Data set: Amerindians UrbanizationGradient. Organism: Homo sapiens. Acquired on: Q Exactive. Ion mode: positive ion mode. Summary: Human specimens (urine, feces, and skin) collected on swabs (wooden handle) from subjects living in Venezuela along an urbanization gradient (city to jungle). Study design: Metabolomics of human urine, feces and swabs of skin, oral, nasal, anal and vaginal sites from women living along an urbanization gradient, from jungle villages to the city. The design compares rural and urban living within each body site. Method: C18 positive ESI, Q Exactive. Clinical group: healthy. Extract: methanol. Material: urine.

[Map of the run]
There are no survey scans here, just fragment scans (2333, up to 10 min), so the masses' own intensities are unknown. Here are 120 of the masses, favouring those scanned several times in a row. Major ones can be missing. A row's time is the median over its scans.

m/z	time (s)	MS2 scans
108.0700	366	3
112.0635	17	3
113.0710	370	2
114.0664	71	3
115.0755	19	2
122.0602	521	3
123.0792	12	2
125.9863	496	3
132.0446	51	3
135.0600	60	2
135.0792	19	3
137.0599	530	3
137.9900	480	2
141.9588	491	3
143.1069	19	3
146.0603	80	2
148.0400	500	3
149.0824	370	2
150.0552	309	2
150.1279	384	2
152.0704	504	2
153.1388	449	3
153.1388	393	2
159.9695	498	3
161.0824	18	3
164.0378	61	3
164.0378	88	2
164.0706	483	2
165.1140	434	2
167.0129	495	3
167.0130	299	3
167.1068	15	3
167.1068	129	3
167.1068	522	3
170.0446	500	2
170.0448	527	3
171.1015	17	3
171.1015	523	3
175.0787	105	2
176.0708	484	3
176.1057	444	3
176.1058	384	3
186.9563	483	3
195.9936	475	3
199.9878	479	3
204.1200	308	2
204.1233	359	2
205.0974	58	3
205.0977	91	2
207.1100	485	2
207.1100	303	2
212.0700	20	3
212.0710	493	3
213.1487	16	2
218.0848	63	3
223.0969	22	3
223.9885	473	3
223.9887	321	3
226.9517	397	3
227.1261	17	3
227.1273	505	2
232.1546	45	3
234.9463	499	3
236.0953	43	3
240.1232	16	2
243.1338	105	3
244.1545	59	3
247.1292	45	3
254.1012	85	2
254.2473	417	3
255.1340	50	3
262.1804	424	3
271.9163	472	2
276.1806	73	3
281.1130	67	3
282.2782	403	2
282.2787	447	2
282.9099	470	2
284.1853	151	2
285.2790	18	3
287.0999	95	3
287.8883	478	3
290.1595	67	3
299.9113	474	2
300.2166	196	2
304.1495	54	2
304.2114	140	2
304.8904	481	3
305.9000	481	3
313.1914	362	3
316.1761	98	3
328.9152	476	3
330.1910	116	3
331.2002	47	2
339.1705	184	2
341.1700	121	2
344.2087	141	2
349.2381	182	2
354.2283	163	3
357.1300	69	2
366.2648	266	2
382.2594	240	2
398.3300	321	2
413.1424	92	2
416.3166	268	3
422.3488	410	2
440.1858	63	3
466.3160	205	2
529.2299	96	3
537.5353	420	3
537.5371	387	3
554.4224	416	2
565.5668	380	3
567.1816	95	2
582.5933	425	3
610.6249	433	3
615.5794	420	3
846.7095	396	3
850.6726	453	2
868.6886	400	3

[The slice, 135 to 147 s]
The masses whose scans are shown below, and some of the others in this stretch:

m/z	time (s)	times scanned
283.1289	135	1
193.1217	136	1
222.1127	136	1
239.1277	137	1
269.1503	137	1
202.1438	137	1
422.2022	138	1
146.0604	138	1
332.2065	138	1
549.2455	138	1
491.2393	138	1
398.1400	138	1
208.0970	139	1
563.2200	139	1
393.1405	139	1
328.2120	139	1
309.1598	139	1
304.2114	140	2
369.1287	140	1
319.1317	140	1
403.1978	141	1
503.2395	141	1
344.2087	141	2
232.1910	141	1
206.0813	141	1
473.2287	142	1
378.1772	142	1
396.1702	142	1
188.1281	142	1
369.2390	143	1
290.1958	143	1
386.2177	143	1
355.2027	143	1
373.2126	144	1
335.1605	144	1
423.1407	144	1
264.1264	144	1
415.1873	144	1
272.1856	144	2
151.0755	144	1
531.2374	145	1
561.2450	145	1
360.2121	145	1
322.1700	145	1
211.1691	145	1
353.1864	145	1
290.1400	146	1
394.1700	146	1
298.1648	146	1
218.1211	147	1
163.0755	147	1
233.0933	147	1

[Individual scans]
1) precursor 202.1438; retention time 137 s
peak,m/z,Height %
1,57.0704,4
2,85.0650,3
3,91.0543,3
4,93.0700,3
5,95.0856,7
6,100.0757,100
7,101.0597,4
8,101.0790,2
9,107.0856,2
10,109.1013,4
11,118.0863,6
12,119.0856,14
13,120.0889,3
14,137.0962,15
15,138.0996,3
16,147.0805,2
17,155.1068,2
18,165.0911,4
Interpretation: Ion C10H20NO3+, likely [M+H]+ of C10H19NO3; structure open. Confidence 0.96.
Peak formulas, by exact mass: 95.0856: C7H11+ loss of C3H9NO3 | 100.0757: C5H10NO+ loss of C5H10O2 | 101.0597: C5H9O2+ loss of C5H11NO | 109.1013: C8H13+ loss of C2H7NO3 | 118.0863: C5H12NO2+ loss of C5H8O | 119.0856: C9H11+ | 137.0962: C9H13O+

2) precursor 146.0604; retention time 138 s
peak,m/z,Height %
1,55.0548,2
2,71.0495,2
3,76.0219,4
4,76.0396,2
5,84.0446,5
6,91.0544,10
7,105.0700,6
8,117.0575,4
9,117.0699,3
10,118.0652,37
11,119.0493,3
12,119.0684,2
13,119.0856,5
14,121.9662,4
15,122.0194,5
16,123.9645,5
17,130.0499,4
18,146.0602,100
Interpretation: Composition C9H8NO+; not identified further. Possibly formed in the source. Confidence 1.00.
Peak formulas, by exact mass: 91.0544: C7H7+ loss of C2HNO | 117.0575: C8H7N+• | 118.0652: C8H8N+ loss of CO | 119.0493: C8H7O+ loss of HCN | 146.0602: C9H8NO+ precursor

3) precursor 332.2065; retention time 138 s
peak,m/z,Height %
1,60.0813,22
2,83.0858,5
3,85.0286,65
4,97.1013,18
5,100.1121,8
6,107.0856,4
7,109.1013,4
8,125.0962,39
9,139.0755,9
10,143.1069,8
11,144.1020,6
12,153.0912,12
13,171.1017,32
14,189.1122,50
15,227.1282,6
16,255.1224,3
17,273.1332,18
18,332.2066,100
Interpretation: acylcarnitine; CAR 9:1;O2; C16H29NO6; [M+H]+.
Peak formulas, by exact mass: 60.0813: C3H10N+ | 83.0858: C6H11+ | 85.0286: C4H5O2+ | 97.1013: C7H13+ | 100.1121: C6H14N+ | 107.0856: C8H11+ | 109.1013: C8H13+ | 125.0962: C8H13O+ | 139.0755: C8H11O2+ loss of C8H19NO4 | 143.1069: C8H15O2+ loss of C8H15NO4 | 144.1020: C7H14NO2+ loss of C9H16O4 | 153.0912: C9H13O2+ loss of C7H17NO4 | 171.1017: C9H15O3+ loss of C7H15NO3 | 189.1122: C9H17O4+ loss of C7H13NO2 | 227.1282: C12H19O4+ loss of C4H11NO2 | 255.1224: C13H19O5+ | 273.1332: C13H21O6+ loss of C3H9N | 332.2066: C16H30NO6+ precursor

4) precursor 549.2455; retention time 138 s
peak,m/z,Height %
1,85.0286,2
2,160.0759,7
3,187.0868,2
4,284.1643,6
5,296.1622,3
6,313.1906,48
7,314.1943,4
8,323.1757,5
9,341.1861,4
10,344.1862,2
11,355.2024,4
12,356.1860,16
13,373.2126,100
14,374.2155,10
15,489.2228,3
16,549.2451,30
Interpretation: Tentative composition C27H37N2O10+. Confidence 0.60.
Peak formulas, by exact mass: 160.0759: C10H10NO+ | 284.1643: C18H22NO2+ | 313.1906: C19H25N2O2+ | 323.1757: C20H23N2O2+ | 341.1861: C20H25N2O3+ | 355.2024: C21H27N2O3+ loss of C6H10O7 | 356.1860: C21H26NO4+ loss of C6H11NO6 | 373.2126: C21H29N2O4+ loss of C6H8O6 | 549.2451: C27H37N2O10+ precursor

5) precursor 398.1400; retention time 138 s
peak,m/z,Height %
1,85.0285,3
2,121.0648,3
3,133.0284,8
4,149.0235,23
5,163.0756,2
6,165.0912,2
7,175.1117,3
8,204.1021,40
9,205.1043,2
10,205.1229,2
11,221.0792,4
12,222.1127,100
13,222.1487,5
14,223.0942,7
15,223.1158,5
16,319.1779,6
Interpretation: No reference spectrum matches. Candidate ion formulas, none certain: C20H25NNaO4S+, score 0.11.

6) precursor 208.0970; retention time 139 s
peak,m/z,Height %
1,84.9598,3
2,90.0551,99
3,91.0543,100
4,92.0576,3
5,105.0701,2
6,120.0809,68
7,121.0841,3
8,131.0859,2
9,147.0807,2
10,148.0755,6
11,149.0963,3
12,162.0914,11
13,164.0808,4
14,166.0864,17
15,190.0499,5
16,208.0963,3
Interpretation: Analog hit: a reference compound | O=C(Cc1ccccc1)NC(Cc1ccccc1)C(=O)O | [M+H]+ | delta -76.0313 | -C6H4. (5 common, 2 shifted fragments) Formula C11H13NO3, [M+H]+. The link is tentative.
Peak formulas, by exact mass: 90.0551: C3H8NO2+ loss of C8H6O | 91.0543: C7H7+ loss of C4H7NO3 | 120.0809: C8H10N+ loss of C3H4O3 | 162.0914: C10H12NO+ loss of CH2O2 | 166.0864: C9H12NO2+ loss of C2H2O | 208.0963: C11H14NO3+ precursor

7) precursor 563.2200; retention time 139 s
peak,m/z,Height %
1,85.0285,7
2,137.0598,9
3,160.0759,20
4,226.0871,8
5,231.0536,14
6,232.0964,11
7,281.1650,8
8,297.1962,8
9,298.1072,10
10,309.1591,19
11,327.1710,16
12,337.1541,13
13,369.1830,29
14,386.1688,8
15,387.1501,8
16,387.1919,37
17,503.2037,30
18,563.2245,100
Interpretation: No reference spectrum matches. No confident formula. Small ions: 85.0285 C4H5O2+.

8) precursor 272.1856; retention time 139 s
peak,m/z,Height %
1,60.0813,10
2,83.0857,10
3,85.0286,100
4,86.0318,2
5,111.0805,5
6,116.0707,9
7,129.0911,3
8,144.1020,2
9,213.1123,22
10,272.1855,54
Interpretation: Level 3: CAR 7:1 | C14H25NO4 | [M+H]+.
Peak formulas, by exact mass: 60.0813: C3H10N+ | 83.0857: C6H11+ loss of C8H15NO4 | 85.0286: C4H5O2+ loss of C10H21NO2 | 111.0805: C7H11O+ loss of C7H15NO3 | 116.0707: C5H10NO2+ loss of C9H16O2 | 213.1123: C11H17O4+ loss of C3H9N | 272.1855: C14H26NO4+ precursor

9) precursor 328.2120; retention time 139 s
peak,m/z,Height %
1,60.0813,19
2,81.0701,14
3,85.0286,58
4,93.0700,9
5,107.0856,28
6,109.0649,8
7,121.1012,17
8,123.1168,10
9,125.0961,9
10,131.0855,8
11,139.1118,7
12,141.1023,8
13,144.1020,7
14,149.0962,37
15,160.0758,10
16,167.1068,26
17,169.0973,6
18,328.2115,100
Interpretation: acylcarnitine; CAR 10:2;O; C17H29NO5; [M+H]+.
Peak formulas, by exact mass: 60.0813: C3H10N+ | 81.0701: C6H9+ | 85.0286: C4H5O2+ | 93.0700: C7H9+ | 107.0856: C8H11+ | 109.0649: C7H9O+ | 121.1012: C9H13+ | 123.1168: C9H15+ | 125.0961: C8H13O+ | 131.0855: C10H11+ | 139.1118: C9H15O+ loss of C8H15NO4 | 144.1020: C7H14NO2+ loss of C10H16O3 | 149.0962: C10H13O+ loss of C7H17NO4 | 160.0758: C10H10NO+ | 167.1068: C10H15O2+ loss of C7H15NO3 | 328.2115: C17H30NO5+ precursor

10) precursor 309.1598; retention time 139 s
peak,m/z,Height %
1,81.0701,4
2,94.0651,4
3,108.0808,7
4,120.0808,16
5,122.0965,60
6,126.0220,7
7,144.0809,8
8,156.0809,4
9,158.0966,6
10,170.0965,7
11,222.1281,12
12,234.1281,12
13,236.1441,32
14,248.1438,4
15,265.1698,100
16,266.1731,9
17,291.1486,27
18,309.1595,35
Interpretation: Composition C19H21N2O2+; not identified further. Confidence 0.99.
Peak formulas, by exact mass: 94.0651: C6H8N+ | 108.0808: C7H10N+ | 120.0808: C8H10N+ loss of C11H11NO2 | 122.0965: C8H12N+ loss of C11H9NO2 | 144.0809: C10H10N+ loss of C9H11NO2 | 156.0809: C11H10N+ loss of C8H11NO2 | 158.0966: C11H12N+ loss of C8H9NO2 | 170.0965: C12H12N+ loss of C7H9NO2 | 222.1281: C16H16N+ loss of C3H5NO2 | 234.1281: C17H16N+ loss of C2H5NO2 | 236.1441: C17H18N+ loss of C2H3NO2 | 248.1438: C18H18N+ loss of CH3NO2 | 265.1698: C18H21N2+ loss of CO2 | 291.1486: C19H19N2O+ loss of H2O | 309.1595: C19H21N2O2+ precursor

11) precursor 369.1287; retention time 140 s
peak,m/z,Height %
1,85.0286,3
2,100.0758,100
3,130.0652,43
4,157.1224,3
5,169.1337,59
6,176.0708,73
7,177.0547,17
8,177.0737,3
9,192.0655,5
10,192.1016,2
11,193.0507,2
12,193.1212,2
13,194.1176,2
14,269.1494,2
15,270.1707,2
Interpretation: Ion C16H21N2O8+, likely [M+NH4]+ of C16H17NO8; structure open. Confidence 0.97.
Peak formulas, by exact mass: 100.0758: C5H10NO+ | 130.0652: C9H8N+ | 169.1337: C9H17N2O+ loss of C7H4O7 | 176.0708: C10H10NO2+ loss of C6H11NO6 | 177.0547: C10H9O3+ loss of C6H12N2O5 | 192.0655: C10H10NO3+ loss of C6H11NO5
Structure candidates for C16H17NO8 [M+NH4]+, most likely first: Indolylacetylglucuronide, O=C(Cc1c[nH]c2ccccc12)OC1OC(C(=O)O)C(O)C(O)C1O (0.10) | O=C(O)Cc1cn(C2OC(C(=O)O)C(O)C(O)C2O)c2ccccc12 (in silico) (0.04) | not listed (0.86)

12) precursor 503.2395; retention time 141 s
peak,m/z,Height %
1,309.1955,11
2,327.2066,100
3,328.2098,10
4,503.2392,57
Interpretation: Tentative composition C26H35N2O8+. Confidence 0.80.
Peak formulas, by exact mass: 309.1955: C20H25N2O+ loss of C6H10O7 | 327.2066: C20H27N2O2+ loss of C6H8O6 | 503.2392: C26H35N2O8+ precursor

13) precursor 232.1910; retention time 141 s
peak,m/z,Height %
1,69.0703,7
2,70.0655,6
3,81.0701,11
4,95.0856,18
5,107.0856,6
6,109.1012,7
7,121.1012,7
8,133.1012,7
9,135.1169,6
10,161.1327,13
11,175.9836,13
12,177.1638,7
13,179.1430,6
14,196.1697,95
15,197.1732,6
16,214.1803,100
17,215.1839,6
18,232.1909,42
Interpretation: Ion C12H26NO3+, likely [M+H]+ of C12H25NO3; structure open. Confidence 0.82.
Peak formulas, by exact mass: 69.0703: C5H9+ loss of C7H17NO3 | 70.0655: C4H8N+ loss of C8H18O3 | 81.0701: C6H9+ | 95.0856: C7H11+ | 107.0856: C8H11+ | 109.1012: C8H13+ | 121.1012: C9H13+ | 133.1012: C10H13+ | 135.1169: C10H15+ | 161.1327: C12H17+ | 179.1430: C12H19O+ loss of 2 H2O + NH3 | 196.1697: C12H22NO+ loss of 2 H2O | 214.1803: C12H24NO2+ loss of H2O | 232.1909: C12H26NO3+ precursor

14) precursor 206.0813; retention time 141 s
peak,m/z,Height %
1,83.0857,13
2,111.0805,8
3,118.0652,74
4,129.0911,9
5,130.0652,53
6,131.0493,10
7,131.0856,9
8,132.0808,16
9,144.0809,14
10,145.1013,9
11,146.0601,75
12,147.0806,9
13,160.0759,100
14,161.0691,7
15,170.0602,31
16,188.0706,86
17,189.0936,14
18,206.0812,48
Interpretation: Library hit: Indolelactic acid; C11H11NO3; [M+H]+; O=C(O)C(O)Cc1c[nH]c2ccccc12. Stereochemistry is not determined. Class: Organoheterocyclic compounds / Indoles and derivatives.
Peak formulas, by exact mass: 118.0652: C8H8N+ loss of C3H4O3 | 130.0652: C9H8N+ indolylmethyl (quinolinium) | 132.0808: C9H10N+ loss of C2H2O3 | 144.0809: C10H10N+ loss of CH2O3 | 146.0601: C9H8NO+ loss of C2H4O2 | 160.0759: C10H10NO+ loss of CH2O2 | 170.0602: C11H8NO+ loss of 2 H2O | 188.0706: C11H10NO2+ loss of H2O | 206.0812: C11H12NO3+ precursor

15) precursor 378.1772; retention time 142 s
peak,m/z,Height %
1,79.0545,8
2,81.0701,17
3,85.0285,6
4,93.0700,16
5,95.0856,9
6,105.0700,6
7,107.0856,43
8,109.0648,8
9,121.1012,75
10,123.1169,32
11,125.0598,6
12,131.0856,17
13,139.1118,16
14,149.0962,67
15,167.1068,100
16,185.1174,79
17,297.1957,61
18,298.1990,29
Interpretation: Ion C16H28NO9+, likely [M+NH4]+ of C16H24O9; structure open. Confidence 0.98.
Peak formulas, by exact mass: 79.0545: C6H7+ | 81.0701: C6H9+ | 85.0285: C4H5O2+ | 93.0700: C7H9+ | 95.0856: C7H11+ | 105.0700: C8H9+ | 107.0856: C8H11+ | 109.0648: C7H9O+ | 121.1012: C9H13+ | 123.1169: C9H15+ | 125.0598: C7H9O2+ | 131.0856: C10H11+ | 139.1118: C9H15O+ | 149.0962: C10H13O+ | 167.1068: C10H15O2+ | 185.1174: C10H17O3+ loss of C6H11NO6

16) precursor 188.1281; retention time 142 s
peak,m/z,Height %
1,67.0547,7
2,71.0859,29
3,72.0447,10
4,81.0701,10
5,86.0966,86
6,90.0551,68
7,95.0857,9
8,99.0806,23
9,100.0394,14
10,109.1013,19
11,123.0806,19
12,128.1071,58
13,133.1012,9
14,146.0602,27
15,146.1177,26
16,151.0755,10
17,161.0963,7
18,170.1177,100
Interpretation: Ion C9H18NO3+, likely [M+H]+ of C9H17NO3; structure open. Confidence 0.97. Likely class: Carboxylic acids and derivatives.
Peak formulas, by exact mass: 67.0547: C5H7+ loss of C4H11NO3 | 71.0859: C5H11+ loss of C4H7NO3 | 72.0447: C3H6NO+ loss of C6H12O2 | 81.0701: C6H9+ loss of C3H9NO3 | 86.0966: C5H12N+ loss of C4H6O3 | 90.0551: C3H8NO2+ loss of C6H10O | 95.0857: C7H11+ loss of C2H7NO3 | 99.0806: C6H11O+ loss of C3H7NO2 | 100.0394: C4H6NO2+ loss of C5H12O | 109.1013: C8H13+ loss of CH5NO3 | 123.0806: C8H11O+ | 128.1071: C7H14NO+ loss of C2H4O2 | 146.1177: C7H16NO2+ loss of C2H2O | 170.1177: C9H16NO2+ loss of H2O
Structure candidates for C9H17NO3 [M+H]+, most likely first: 2-(hexanoylamino)propanoic acid, CCCCCC(=O)NC(C)C(=O)O (0.31) | not listed (0.69)

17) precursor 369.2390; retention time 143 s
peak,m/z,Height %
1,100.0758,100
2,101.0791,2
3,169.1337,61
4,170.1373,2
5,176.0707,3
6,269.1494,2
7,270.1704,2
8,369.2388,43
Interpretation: Tentative composition C19H33N2O5+. Confidence 0.90.
Peak formulas, by exact mass: 100.0758: C5H10NO+ | 169.1337: C9H17N2O+ | 369.2388: C19H33N2O5+ precursor

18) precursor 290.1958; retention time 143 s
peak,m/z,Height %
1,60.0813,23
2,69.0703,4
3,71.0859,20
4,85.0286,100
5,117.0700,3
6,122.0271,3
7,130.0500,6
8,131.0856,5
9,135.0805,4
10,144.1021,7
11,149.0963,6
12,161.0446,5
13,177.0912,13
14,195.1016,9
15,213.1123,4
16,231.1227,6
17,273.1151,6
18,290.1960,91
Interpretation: Lipid: CAR 7:0;O (C14H27NO5, [M+H]+).
Peak formulas, by exact mass: 60.0813: C3H10N+ | 69.0703: C5H9+ | 71.0859: C5H11+ | 85.0286: C4H5O2+ | 130.0500: C5H8NO3+ loss of C9H20O2 | 131.0856: C10H11+ | 144.1021: C7H14NO2+ loss of C7H14O3 | 149.0963: C10H13O+ | 161.0446: C6H9O5+ loss of C8H19N | 177.0912: C11H13O2+ | 195.1016: C11H15O3+ | 213.1123: C11H17O4+ | 231.1227: C11H19O5+ loss of C3H9N | 290.1960: C14H28NO5+ precursor

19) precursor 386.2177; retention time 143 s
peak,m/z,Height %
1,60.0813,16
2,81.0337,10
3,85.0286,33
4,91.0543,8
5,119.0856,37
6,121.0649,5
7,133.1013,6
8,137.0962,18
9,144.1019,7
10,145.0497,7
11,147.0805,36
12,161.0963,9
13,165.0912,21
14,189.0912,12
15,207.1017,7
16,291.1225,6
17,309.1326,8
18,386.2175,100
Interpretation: Ion C19H32NO7+, likely [M+H]+ of C19H31NO7; structure open. Confidence 0.91.
Peak formulas, by exact mass: 60.0813: C3H10N+ | 81.0337: C5H5O+ | 85.0286: C4H5O2+ | 91.0543: C7H7+ | 119.0856: C9H11+ | 121.0649: C8H9O+ | 133.1013: C10H13+ | 137.0962: C9H13O+ | 144.1019: C7H14NO2+ | 145.0497: C6H9O4+ | 147.0805: C10H11O+ | 161.0963: C11H13O+ | 165.0912: C10H13O2+ | 189.0912: C12H13O2+ | 207.1017: C12H15O3+ loss of C7H17NO4 | 291.1225: C16H19O5+ | 309.1326: C16H21O6+ | 386.2175: C19H32NO7+ precursor

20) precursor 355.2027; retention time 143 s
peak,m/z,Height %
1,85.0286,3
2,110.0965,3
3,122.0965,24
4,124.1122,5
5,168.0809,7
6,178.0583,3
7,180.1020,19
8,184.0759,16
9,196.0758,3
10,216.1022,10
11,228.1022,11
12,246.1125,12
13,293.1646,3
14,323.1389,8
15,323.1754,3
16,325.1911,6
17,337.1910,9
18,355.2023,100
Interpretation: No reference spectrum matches. Candidate ion formulas, none certain: C21H27N2O3+, score 0.65. Top candidate: [M+H]+ of C21H26N2O3. If C21H27N2O3+: fragments: 337.1910 C21H25N2O2+, 325.1911 C20H25N2O2+, 323.1754 C20H23N2O2+, 293.1646 C19H21N2O+, 246.1125 C14H16NO3+, 228.1022 C14H14NO2+, 216.1022 C13H14NO2+, 196.0758 C13H10NO+, 184.0759 C12H10NO+, 180.1020 C10H14NO2+, 168.0809 C12H10N+, 124.1122 C8H14N+, 122.0965 C8H12N+, 110.0965 C7H12N+, 85.0286 C4H5O2+. Losses from the precursor: H2O to 337.1910, CH2O to 325.1911, CH4O to 323.1754.

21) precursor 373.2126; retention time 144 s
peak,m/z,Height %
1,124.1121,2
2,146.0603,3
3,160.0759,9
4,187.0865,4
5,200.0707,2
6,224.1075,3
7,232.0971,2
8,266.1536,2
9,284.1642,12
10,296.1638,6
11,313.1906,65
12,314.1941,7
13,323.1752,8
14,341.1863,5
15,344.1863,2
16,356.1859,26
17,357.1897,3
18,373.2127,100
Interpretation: Composition C21H29N2O4+; not identified further. Confidence 0.98.
Peak formulas, by exact mass: 146.0603: C9H8NO+ | 160.0759: C10H10NO+ | 187.0865: C11H11N2O+ loss of C10H18O3 | 284.1642: C18H22NO2+ loss of C3H7NO2 | 296.1638: C19H22NO2+ loss of C2H7NO2 | 313.1906: C19H25N2O2+ loss of C2H4O2 | 323.1752: C20H23N2O2+ | 341.1863: C20H25N2O3+ loss of CH4O | 356.1859: C21H26NO4+ loss of NH3 | 373.2127: C21H29N2O4+ precursor

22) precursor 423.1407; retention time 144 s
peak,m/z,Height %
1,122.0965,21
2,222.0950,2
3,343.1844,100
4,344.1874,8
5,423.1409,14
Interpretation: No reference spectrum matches. Candidate ion formulas, none certain: C20H27N2O4S2+, score 0.43. Losses from the precursor: SO3 to 343.1844. Small ions: 122.0965 C8H12N+.

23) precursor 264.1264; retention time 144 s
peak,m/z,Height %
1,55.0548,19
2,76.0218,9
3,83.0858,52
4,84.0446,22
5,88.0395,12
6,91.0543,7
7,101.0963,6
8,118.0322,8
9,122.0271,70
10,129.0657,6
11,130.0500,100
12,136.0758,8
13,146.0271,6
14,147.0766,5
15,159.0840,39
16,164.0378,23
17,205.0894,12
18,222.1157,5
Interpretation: Ion C11H22NO4S+, likely [M+H]+ of C11H21NO4S; structure open. Confidence 0.99. Likely class: Carboxylic acids and derivatives.
Peak formulas, by exact mass: 55.0548: C4H7+ | 76.0218: C2H6NS+ loss of C9H16O4 | 83.0858: C6H11+ loss of C5H11NO4S | 84.0446: C4H6NO+ loss of C7H16O3S | 88.0395: C3H6NO2+ loss of C8H16O2S | 91.0543: C7H7+ | 101.0963: C6H13O+ loss of C5H9NO3S | 118.0322: C4H8NOS+ loss of C7H14O3 | 122.0271: C3H8NO2S+ loss of C8H14O2 | 130.0500: C5H8NO3+ loss of C6H14OS | 136.0758: C8H10NO+ | 146.0271: C5H8NO2S+ loss of C6H14O2 | 159.0840: C8H15OS+ loss of C3H7NO3 | 164.0378: C5H10NO3S+ loss of C6H12O | 205.0894: C9H17O3S+ loss of C2H5NO | 222.1157: C9H20NO3S+ loss of C2H2O

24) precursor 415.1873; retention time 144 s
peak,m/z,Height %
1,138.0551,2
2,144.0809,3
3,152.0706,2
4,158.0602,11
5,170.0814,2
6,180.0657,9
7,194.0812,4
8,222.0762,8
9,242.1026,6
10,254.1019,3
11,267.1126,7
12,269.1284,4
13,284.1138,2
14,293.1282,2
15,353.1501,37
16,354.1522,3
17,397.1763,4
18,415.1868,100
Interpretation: Ion C22H27N2O6+, likely [M+H]+ of C22H26N2O6; structure open. Confidence 0.83.
Peak formulas, by exact mass: 138.0551: C7H8NO2+ | 144.0809: C10H10N+ | 152.0706: C8H10NO2+ | 158.0602: C10H8NO+ | 170.0814: C8H12NO3+ | 180.0657: C9H10NO3+ | 194.0812: C10H12NO3+ | 222.0762: C11H12NO4+ loss of C11H15NO2 | 242.1026: C11H16NO5+ loss of C11H11NO | 254.1019: C12H16NO5+ loss of C10H11NO | 267.1126: C16H15N2O2+ loss of C6H12O4 | 269.1284: C16H17N2O2+ loss of C6H10O4 | 284.1138: C13H18NO6+ loss of C9H9N | 293.1282: C18H17N2O2+ loss of C4H10O4 | 353.1501: C20H21N2O4+ loss of C2H6O2 | 397.1763: C22H25N2O5+ loss of H2O | 415.1868: C22H27N2O6+ precursor

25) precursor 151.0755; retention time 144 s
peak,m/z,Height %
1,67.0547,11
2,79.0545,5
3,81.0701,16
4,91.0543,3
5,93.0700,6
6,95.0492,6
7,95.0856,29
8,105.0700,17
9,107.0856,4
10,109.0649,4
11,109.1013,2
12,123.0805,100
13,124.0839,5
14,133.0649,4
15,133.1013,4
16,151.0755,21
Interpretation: Composition C9H11O2+; not identified further. Possibly formed in the source. Confidence 1.00.
Peak formulas, by exact mass: 67.0547: C5H7+ loss of C4H4O2 | 79.0545: C6H7+ loss of C3H4O2 | 81.0701: C6H9+ loss of C3H2O2 | 93.0700: C7H9+ loss of C2H2O2 | 95.0492: C6H7O+ loss of C3H4O | 95.0856: C7H11+ loss of C2O2 | 105.0700: C8H9+ loss of CH2O2 | 107.0856: C8H11+ loss of CO2 | 123.0805: C8H11O+ loss of CO | 151.0755: C9H11O2+ precursor

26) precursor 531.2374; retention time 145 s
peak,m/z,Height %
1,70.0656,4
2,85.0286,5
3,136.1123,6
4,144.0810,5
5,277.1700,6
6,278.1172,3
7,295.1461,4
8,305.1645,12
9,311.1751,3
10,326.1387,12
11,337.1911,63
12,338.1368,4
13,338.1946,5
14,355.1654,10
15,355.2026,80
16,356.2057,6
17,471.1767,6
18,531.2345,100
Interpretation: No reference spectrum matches. No confident formula. Small ions: 144.0810 C10H10N+, 136.1123 C9H14N+, 85.0286 C4H5O2+, 70.0656 C4H8N+.

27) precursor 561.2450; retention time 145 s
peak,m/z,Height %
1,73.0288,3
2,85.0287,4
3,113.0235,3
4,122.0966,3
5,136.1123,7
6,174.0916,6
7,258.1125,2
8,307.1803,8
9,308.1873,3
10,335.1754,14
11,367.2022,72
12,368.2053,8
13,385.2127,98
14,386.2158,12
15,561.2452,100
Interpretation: Composition C28H37N2O10+; not identified further. Confidence 0.99.
Peak formulas, by exact mass: 136.1123: C9H14N+ | 174.0916: C11H12NO+ | 307.1803: C20H23N2O+ | 335.1754: C21H23N2O2+ | 367.2022: C22H27N2O3+ loss of C6H10O7 | 385.2127: C22H29N2O4+ loss of C6H8O6 | 561.2452: C28H37N2O10+ precursor

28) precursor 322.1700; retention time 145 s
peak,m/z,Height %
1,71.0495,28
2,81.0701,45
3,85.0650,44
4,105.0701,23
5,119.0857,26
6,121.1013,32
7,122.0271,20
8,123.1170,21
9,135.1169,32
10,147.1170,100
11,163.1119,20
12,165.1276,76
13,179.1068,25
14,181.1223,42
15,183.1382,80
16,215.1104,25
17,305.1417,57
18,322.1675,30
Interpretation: Ion C14H28NO5S+, likely [M+H]+ of C14H27NO5S; structure open. Confidence 0.96. Likely class: Carboxylic acids and derivatives.
Peak formulas, by exact mass: 71.0495: C4H7O+ | 81.0701: C6H9+ | 85.0650: C5H9O+ | 105.0701: C8H9+ | 119.0857: C9H11+ | 121.1013: C9H13+ | 122.0271: C3H8NO2S+ | 123.1170: C9H15+ loss of C5H13NO5S | 135.1169: C10H15+ | 147.1170: C11H15+ | 163.1119: C11H15O+ | 165.1276: C11H17O+ | 179.1068: C11H15O2+ | 181.1223: C11H17O2+ | 183.1382: C11H19O2+ loss of C3H9NO3S | 215.1104: C11H19O2S+ loss of C3H9NO3 | 305.1417: C14H25O5S+ loss of NH3 | 322.1675: C14H28NO5S+ precursor

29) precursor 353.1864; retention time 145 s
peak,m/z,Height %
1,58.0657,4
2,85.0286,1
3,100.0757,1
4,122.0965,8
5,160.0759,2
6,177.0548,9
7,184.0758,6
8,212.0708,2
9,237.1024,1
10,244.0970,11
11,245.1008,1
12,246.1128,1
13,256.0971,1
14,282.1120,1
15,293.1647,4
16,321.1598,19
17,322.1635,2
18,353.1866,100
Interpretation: Level 3: related to the [M+H-H2O]+ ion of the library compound, COC(=O)C12CC3CC(C(C)O)C1N(CCc1c2[nH]c2ccccc12)C3, with +O (+15.9949 Da). 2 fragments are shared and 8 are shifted. That gives C21H25N2O3+. Probably an extra oxygen (hydroxylated or oxidized form); the site is not known. The link is tentative.
Peak formulas, by exact mass: 58.0657: C3H8N+ | 122.0965: C8H12N+ | 160.0759: C10H10NO+ loss of C11H15NO2 | 184.0758: C12H10NO+ loss of C9H15NO2 | 212.0708: C13H10NO2+ loss of C8H15NO | 237.1024: C15H13N2O+ loss of C6H12O2 | 244.0970: C14H14NO3+ loss of C7H11N | 256.0971: C15H14NO3+ loss of C6H11N | 293.1647: C19H21N2O+ loss of C2H4O2 | 321.1598: C20H21N2O2+ loss of CH4O | 353.1866: C21H25N2O3+ precursor

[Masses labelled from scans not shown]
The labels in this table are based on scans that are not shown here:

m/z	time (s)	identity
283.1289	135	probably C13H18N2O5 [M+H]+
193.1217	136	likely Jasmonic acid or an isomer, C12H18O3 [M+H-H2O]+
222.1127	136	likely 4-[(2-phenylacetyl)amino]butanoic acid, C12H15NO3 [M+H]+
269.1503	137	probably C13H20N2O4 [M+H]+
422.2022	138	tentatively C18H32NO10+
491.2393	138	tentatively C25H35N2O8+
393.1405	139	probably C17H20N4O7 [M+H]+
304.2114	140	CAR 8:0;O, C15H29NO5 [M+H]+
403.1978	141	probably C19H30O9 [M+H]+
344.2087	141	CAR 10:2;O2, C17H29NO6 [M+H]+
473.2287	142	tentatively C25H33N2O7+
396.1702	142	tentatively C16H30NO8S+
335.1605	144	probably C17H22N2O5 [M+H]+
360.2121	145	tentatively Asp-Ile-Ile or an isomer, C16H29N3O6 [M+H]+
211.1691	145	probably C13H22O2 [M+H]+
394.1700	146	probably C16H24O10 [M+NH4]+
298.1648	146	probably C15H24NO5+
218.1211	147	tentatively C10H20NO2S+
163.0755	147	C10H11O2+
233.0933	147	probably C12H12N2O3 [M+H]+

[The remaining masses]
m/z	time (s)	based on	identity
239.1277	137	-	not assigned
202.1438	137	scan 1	probably C10H19NO3 [M+H]+
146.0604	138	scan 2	C9H8NO+
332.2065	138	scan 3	CAR 9:1;O2, C16H29NO6 [M+H]+
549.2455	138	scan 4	tentatively C27H37N2O10+
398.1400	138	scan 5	not assigned
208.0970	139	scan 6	probably C11H13NO3 [M+H]+
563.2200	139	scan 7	not assigned
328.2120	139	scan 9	CAR 10:2;O, C17H29NO5 [M+H]+
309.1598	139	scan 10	C19H21N2O2+
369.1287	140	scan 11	probably C16H17NO8 [M+NH4]+
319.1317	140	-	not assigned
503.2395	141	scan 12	tentatively C26H35N2O8+
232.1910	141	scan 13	probably C12H25NO3 [M+H]+
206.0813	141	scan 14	putatively Indolelactic acid, C11H11NO3 [M+H]+
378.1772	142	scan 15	probably C16H24O9 [M+NH4]+
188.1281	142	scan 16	probably C9H17NO3 [M+H]+
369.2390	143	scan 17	tentatively C19H33N2O5+
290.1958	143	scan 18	CAR 7:0;O, C14H27NO5 [M+H]+
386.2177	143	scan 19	probably C19H31NO7 [M+H]+
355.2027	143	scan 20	not assigned
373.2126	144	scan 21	C21H29N2O4+
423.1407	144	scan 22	not assigned
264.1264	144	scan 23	probably C11H21NO4S [M+H]+
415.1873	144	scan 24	probably C22H26N2O6 [M+H]+
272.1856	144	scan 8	CAR 7:1, C14H25NO4 [M+H]+
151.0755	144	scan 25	C9H11O2+
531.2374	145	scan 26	not assigned
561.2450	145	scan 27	C28H37N2O10+
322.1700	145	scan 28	probably C14H27NO5S [M+H]+
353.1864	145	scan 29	C21H25N2O3+
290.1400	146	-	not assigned